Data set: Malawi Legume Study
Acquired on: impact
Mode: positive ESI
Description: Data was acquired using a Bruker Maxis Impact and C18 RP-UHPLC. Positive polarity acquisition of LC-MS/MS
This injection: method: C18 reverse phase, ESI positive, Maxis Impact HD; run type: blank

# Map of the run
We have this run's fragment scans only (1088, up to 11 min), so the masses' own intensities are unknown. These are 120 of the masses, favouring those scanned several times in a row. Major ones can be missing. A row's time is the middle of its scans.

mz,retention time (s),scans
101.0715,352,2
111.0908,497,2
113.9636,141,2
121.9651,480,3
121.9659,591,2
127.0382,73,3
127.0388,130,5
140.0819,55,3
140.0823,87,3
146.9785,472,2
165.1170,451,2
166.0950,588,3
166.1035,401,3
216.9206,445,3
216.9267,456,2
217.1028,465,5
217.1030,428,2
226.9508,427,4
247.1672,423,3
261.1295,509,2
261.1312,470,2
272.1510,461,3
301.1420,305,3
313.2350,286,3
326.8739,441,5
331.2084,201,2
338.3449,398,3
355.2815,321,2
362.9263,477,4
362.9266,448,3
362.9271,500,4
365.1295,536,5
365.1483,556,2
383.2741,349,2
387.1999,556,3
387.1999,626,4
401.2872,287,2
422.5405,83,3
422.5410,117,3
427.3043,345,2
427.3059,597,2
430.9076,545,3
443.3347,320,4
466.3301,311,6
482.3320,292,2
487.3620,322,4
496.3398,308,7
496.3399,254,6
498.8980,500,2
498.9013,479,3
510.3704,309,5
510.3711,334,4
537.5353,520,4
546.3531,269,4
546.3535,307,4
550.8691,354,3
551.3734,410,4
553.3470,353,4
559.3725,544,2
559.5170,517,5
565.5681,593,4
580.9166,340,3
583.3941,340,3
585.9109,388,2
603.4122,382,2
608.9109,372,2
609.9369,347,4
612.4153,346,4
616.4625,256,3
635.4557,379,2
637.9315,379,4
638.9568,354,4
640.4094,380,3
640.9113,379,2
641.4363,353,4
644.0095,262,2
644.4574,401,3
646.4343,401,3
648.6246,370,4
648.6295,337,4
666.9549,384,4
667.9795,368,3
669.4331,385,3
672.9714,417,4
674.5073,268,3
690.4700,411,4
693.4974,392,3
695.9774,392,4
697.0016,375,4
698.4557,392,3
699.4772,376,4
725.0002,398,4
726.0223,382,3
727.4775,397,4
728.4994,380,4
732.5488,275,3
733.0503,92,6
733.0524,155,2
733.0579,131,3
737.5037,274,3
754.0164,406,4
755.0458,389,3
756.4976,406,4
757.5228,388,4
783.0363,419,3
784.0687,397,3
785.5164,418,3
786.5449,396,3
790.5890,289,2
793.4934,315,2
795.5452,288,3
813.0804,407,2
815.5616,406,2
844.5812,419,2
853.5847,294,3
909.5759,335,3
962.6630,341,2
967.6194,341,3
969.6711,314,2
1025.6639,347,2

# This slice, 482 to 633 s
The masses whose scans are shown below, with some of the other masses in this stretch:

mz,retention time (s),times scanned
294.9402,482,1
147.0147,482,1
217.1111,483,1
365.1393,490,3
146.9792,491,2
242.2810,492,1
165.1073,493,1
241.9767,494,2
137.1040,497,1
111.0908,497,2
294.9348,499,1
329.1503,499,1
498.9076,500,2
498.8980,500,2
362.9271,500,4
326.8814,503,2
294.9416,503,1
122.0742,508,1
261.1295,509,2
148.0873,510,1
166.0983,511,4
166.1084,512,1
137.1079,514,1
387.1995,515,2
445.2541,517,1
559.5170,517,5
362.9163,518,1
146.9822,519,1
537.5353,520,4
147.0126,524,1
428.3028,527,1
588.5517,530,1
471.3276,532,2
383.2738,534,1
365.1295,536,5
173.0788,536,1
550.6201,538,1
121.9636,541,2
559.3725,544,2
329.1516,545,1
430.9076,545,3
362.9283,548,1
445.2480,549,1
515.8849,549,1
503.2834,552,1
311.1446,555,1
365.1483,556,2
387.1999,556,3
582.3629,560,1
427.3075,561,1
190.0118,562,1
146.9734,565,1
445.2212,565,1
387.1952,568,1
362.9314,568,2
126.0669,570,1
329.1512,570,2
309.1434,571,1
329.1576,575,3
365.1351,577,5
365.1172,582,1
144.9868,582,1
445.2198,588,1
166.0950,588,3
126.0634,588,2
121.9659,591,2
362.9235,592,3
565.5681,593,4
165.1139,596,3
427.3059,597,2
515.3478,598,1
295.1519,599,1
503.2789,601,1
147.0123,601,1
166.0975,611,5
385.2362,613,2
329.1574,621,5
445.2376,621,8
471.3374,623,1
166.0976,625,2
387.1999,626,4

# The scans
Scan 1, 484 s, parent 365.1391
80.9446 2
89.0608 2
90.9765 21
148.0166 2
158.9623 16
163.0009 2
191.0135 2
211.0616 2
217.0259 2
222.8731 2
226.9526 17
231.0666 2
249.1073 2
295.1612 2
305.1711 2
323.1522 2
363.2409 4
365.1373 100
Low-mass fragments fit 89.0608 C4H9O2+.

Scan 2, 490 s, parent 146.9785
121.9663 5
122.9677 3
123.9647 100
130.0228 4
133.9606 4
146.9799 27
Reads as inorganic or metal-containing ion. (p = 0.80)

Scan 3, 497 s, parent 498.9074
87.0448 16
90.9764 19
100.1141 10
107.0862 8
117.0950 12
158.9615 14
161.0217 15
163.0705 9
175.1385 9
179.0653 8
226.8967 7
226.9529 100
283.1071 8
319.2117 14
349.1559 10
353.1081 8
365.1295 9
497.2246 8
Low-mass fragments fit 107.0862 C8H11+, 87.0448 C4H7O2+.

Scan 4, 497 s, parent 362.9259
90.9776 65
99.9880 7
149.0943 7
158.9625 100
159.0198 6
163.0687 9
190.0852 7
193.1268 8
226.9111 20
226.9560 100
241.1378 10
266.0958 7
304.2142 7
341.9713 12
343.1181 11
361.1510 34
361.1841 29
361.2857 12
Reads as salt cluster ion. (p = 0.80)

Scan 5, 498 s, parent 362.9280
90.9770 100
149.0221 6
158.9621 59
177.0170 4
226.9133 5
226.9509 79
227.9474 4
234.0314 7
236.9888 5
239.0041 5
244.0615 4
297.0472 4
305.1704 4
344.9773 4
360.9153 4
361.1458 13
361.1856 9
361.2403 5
Reads as salt cluster ion. (p = 0.80)

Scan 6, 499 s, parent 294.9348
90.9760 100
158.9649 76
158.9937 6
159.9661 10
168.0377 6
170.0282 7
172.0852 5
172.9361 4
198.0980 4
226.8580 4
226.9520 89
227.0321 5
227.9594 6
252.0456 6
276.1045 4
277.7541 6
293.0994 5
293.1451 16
Reads as inorganic or metal-containing ion. (p = 0.80)

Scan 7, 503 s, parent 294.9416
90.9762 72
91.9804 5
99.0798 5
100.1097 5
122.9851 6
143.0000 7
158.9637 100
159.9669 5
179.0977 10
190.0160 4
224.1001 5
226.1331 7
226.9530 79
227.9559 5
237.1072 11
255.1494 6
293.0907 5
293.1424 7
Reads as salt cluster ion. (p = 0.97)

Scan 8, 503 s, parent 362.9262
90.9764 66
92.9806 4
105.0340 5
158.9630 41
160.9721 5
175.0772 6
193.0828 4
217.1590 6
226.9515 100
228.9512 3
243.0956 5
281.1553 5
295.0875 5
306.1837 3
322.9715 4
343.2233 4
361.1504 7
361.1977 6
Reads as salt cluster ion. (p = 0.80)

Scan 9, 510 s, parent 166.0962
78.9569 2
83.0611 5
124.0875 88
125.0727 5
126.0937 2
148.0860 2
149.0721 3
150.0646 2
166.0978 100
Ion C8H12N3O+, likely [M+H]+ of C8H11N3O; structure open. (p = 0.97). Likely class: Organonitrogen compounds.
Structure candidates for C8H11N3O [M+H]+, most likely first: N-(4,6-dimethylpyrimidin-2-yl)acetamide, CC(=O)Nc1nc(C)cc(C)n1 5%; N-(2,5-dimethylpyrimidin-4-yl)acetamide, CC(=O)Nc1nc(C)ncc1C (in silico) 5%; not listed 90%
Peak formulas, by exact mass: 166.0978: C8H12N3O+ precursor; 124.0875: C6H10N3+; 83.0611: C4H7N2+

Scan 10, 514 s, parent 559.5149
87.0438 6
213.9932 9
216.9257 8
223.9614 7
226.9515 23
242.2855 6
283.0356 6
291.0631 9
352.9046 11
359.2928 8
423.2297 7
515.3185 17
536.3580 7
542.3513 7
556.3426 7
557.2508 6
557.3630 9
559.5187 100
Ion formula probably C34H68N2NaO2+. This ion alone may not settle the call.

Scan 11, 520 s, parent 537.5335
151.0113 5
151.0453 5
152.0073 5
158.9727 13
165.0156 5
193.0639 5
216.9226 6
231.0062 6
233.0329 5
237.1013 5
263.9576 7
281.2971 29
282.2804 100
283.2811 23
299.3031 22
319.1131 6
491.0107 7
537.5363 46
[M+H]+ of C34H68N2O2; a weak lead is N-[2-(hexadecanoylamino)ethyl]hexadecanamide, CCCCCCCCCCCCCCCC(=O)NCCNC(=O)CCCCCCCCCCCCCCC or something close to it. This scan alone may not settle the call. (p = 0.67).
Peak formulas, by exact mass: 537.5363: C34H69N2O2+ precursor; 282.2804: C18H36NO+; 281.2971: C18H37N2+

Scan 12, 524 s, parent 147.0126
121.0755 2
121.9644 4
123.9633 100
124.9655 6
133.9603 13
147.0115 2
Reads as inorganic or metal-containing ion. (p = 0.80)

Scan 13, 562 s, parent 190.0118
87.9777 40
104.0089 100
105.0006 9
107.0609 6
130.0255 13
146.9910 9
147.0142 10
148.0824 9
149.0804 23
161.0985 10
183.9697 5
Formula candidates: C10H5FNS+ 0.17.

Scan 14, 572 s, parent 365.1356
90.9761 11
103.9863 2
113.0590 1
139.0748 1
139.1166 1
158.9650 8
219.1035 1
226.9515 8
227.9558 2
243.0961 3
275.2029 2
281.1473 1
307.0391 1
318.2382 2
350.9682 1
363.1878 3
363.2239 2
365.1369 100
Ion formula probably C20H22NaO5+. This scan alone may not settle the call.

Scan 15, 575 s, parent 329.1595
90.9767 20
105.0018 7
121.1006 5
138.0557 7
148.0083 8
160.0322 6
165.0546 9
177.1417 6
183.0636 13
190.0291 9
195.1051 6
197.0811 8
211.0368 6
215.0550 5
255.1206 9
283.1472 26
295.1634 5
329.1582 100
Low-mass fragments fit 138.0557 C7H8NO2+.

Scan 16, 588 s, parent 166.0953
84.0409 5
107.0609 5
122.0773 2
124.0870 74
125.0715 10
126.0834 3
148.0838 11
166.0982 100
Ion C8H12N3O+, likely [M+H]+ of C8H11N3O; structure open. (p = 0.89).
Structure candidates for C8H11N3O [M+H]+, most likely first: CC(=O)Nc1ccc(C)c(N)n1 (in silico) 8%; CC(=O)Nc1cc(C)cc(N)n1 (in silico) 4%; CC(=O)Nc1nc(N)ccc1C (in silico) 3%; not listed 85%
Peak formulas, by exact mass: 166.0982: C8H12N3O+ precursor; 125.0715: C6H9N2O+; 124.0870: C6H10N3+; 107.0609: C6H7N2+

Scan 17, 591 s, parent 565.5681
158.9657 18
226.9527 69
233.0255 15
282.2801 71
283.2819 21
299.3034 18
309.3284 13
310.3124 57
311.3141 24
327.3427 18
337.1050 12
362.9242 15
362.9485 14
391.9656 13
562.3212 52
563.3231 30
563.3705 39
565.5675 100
Ion formula probably C36H73N2O2+. Some main peaks are unassigned, so the spectrum may be mixed.

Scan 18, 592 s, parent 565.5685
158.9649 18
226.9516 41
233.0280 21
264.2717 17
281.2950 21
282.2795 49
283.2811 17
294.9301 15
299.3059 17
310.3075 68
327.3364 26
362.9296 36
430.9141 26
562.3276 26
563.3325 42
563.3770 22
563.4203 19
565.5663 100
Ion formula probably C36H73N2O2+. Some main peaks are unassigned, so the spectrum may be mixed.

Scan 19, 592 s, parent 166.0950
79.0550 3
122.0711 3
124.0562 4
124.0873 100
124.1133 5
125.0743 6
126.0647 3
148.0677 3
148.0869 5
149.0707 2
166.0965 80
Ion C8H12N3O+, likely [M+H]+ of C8H11N3O; structure open. (p = 0.88).
Structure candidates for C8H11N3O [M+H]+, most likely first: CC(=O)Nc1ccc(C)c(N)n1 (in silico) 8%; CC(=O)Nc1cc(C)cc(N)n1 (in silico) 4%; CC(=O)Nc1nc(N)ccc1C (in silico) 3%; not listed 85%
Peak formulas, by exact mass: 166.0965: C8H12N3O+ precursor; 148.0869: C8H10N3+; 124.0873: C6H10N3+

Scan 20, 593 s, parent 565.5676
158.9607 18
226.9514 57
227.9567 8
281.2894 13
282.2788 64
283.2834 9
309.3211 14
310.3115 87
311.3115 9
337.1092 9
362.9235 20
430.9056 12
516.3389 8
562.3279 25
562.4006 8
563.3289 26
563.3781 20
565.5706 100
Ion formula probably C36H73N2O2+.

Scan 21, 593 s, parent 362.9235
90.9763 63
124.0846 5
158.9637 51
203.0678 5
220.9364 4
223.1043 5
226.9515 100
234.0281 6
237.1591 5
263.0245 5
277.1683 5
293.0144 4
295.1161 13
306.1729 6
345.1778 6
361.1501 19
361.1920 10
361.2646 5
Reads as salt cluster ion. (p = 0.80)

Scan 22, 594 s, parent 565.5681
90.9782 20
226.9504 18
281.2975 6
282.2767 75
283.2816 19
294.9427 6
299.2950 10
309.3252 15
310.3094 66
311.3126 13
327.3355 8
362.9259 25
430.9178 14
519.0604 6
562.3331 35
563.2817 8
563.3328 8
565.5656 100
Ion formula probably C36H73N2O2+.

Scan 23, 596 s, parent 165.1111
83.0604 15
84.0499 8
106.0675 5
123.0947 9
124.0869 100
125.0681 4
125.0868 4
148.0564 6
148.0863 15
Ion formula C8H13N4+; adduct and structure open. (p = 0.92).
Peak formulas, by exact mass: 148.0863: C8H10N3+; 124.0869: C6H10N3+; 83.0604: C4H7N2+

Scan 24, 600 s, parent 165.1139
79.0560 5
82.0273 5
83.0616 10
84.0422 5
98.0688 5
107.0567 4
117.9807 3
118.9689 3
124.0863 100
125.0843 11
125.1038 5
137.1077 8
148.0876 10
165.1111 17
Ion formula C8H13N4+; adduct and structure open. (p = 1.00).
Peak formulas, by exact mass: 148.0876: C8H10N3+; 124.0863: C6H10N3+; 83.0616: C4H7N2+

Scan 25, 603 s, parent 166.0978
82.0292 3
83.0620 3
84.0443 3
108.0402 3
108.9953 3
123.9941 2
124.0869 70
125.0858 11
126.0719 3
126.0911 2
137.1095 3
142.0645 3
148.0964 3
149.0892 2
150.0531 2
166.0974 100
Ion C8H12N3O+, likely [M+H]+ of C8H11N3O; structure open. This scan alone may not settle the call. (p = 0.72).
Structure candidates for C8H11N3O [M+H]+, most likely first: N-(2,5-dimethylpyrimidin-4-yl)acetamide, CC(=O)Nc1nc(C)ncc1C (in silico) 6%; CC(=O)Nc1cnc(C)nc1C (in silico) 5%; not listed 89%
Peak formulas, by exact mass: 166.0974: C8H12N3O+ precursor; 124.0869: C6H10N3+

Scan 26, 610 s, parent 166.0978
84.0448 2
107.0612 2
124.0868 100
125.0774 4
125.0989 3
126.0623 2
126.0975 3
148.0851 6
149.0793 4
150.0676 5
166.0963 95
Ion C8H12N3O+, likely [M+H]+ of C8H11N3O; structure open. This scan alone may not settle the call. (p = 0.79).
Peak formulas, by exact mass: 166.0963: C8H12N3O+ precursor; 124.0868: C6H10N3+

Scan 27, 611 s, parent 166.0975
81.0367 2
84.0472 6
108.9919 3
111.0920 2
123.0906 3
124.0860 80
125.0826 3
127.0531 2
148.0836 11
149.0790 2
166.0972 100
Ion C8H12N3O+, likely [M+H]+ of C8H11N3O; structure open. This scan alone may not settle the call. (p = 0.82).
Peak formulas, by exact mass: 166.0972: C8H12N3O+ precursor; 124.0860: C6H10N3+

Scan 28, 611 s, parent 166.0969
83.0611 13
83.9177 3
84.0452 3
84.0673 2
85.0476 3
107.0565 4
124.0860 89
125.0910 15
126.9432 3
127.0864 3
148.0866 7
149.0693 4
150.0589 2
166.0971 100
Ion C8H12N3O+, likely [M+H]+ of C8H11N3O; structure open. (p = 0.98).
Peak formulas, by exact mass: 166.0971: C8H12N3O+ precursor; 148.0866: C8H10N3+; 124.0860: C6H10N3+; 83.0611: C4H7N2+

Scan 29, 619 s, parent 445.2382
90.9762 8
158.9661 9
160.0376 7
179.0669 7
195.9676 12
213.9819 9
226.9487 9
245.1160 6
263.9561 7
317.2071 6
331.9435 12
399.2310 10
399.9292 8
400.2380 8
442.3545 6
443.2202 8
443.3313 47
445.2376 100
Precursor loses CH2O2 to 399.2310.

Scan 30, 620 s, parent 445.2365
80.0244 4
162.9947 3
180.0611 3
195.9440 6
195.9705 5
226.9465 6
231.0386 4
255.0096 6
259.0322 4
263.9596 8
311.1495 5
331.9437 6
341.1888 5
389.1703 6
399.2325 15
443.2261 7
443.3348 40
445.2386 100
Precursor loses CH2O2 to 399.2325.

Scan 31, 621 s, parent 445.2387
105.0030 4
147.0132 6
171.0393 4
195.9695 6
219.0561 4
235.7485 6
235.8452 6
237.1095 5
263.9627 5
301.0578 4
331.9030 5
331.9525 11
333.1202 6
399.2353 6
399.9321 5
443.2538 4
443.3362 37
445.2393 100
Precursor loses CH2O2 to 399.2353. Low-mass fragments fit 171.0393 C6H7N2O4+.

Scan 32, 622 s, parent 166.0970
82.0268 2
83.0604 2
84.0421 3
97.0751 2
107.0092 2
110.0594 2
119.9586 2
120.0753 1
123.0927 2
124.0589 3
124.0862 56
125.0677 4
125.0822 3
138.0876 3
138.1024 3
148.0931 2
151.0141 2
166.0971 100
Ion C8H12N3O+, likely [M+H]+ of C8H11N3O; structure open. This scan alone may not settle the call. (p = 0.77).
Structure candidates for C8H11N3O [M+H]+, most likely first: CC(=O)Nc1cnc(C)nc1C (in silico) 5%; N-(2,5-dimethylpyrimidin-4-yl)acetamide, CC(=O)Nc1nc(C)ncc1C (in silico) 5%; N-(4,6-dimethylpyrimidin-2-yl)acetamide, CC(=O)Nc1nc(C)cc(C)n1 4%; 1-(4,6-dimethyl-1,3,5-triazin-2-yl)propan-2-one, CC(=O)Cc1nc(C)nc(C)n1 4%; not listed 82%
Peak formulas, by exact mass: 166.0971: C8H12N3O+ precursor; 138.1024: C7H12N3+; 124.0862: C6H10N3+; 123.0927: C7H11N2+

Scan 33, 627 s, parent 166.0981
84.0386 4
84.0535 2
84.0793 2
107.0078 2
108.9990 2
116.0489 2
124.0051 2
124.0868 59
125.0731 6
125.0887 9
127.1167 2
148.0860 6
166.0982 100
Ion formula probably C8H12N3O+. This scan alone may not settle the call. (p = 0.70).
Peak formulas, by exact mass: 166.0982: C8H12N3O+ precursor; 148.0860: C8H10N3+; 124.0868: C6H10N3+

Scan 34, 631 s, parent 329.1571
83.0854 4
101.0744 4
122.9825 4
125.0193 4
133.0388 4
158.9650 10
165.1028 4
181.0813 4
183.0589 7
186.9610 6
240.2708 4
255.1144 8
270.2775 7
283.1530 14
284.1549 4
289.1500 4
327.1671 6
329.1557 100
Precursor loses CH2O2 to 283.1530. Low-mass fragments fit 83.0854 C6H11+.

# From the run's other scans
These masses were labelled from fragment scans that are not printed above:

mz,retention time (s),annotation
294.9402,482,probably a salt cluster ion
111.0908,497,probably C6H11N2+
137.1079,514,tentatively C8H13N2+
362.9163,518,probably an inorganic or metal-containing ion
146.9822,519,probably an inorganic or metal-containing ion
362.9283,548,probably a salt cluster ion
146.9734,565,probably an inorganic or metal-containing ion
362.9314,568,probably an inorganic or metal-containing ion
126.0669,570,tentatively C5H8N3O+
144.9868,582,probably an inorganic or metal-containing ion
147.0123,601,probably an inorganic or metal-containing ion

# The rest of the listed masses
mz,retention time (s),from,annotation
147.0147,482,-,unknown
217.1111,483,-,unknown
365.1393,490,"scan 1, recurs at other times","unknown (perhaps background, or a peak's tail)"
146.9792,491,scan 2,probably an inorganic or metal-containing ion
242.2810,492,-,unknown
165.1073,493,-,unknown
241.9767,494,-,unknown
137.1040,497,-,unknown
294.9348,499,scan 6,probably an inorganic or metal-containing ion
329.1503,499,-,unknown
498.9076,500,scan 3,unknown
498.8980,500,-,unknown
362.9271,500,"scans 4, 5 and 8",probably a salt cluster ion
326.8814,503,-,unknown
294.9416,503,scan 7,probably a salt cluster ion
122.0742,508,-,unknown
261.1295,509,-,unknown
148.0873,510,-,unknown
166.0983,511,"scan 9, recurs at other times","probably C8H11N3O [M+H]+ (perhaps background, or a peak's tail)"
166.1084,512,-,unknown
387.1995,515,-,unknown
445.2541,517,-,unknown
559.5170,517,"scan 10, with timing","probably [M+Na]+ of the molecule that gives 537.5353 (tentatively N-[2-(hexadecanoylamino)ethyl]hexadecanamide or an isomer), usually a lab contaminant"
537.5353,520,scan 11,"tentatively N-[2-(hexadecanoylamino)ethyl]hexadecanamide or an isomer, C34H68N2O2 [M+H]+, usually a lab contaminant"
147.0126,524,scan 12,probably an inorganic or metal-containing ion
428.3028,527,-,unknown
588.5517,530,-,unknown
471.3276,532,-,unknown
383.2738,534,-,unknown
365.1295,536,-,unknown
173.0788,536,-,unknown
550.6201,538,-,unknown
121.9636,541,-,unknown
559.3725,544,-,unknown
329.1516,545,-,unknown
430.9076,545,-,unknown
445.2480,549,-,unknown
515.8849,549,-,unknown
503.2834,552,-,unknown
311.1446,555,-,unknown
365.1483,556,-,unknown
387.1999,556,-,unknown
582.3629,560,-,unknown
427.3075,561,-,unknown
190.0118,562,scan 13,unknown
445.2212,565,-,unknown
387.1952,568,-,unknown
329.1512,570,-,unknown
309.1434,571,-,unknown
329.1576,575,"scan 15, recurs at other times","unknown (perhaps background, or a peak's tail)"
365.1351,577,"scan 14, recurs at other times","tentatively C20H22NaO5+ (perhaps background, or a peak's tail)"
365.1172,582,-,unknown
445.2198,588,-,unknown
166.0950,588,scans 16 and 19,probably C8H11N3O [M+H]+
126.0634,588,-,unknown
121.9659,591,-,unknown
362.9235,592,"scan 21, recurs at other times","probably a salt cluster ion (perhaps background, or a peak's tail)"
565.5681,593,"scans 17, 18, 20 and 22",tentatively C36H73N2O2+ (the spectrum may be mixed)
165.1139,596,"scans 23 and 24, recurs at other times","C8H13N4+ (perhaps background, or a peak's tail)"
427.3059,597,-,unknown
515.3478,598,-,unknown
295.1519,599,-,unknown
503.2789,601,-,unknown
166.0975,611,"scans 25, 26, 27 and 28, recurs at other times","probably C8H11N3O [M+H]+ (perhaps background, or a peak's tail)"
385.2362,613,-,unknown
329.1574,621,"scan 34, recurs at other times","unknown (perhaps background, or a peak's tail)"
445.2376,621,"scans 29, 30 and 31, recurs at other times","unknown (perhaps background, or a peak's tail)"
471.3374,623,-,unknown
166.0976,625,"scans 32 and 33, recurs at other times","probably C8H11N3O [M+H]+ (perhaps background, or a peak's tail)"
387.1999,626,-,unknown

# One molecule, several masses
- At 520 s, 2 masses probably come from one molecule, tentatively N-[2-(hexadecanoylamino)ethyl]hexadecanamide or an isomer (C34H68N2O2), usually a lab contaminant: 537.5353 [M+H]+ and 559.5170 [M+Na]+.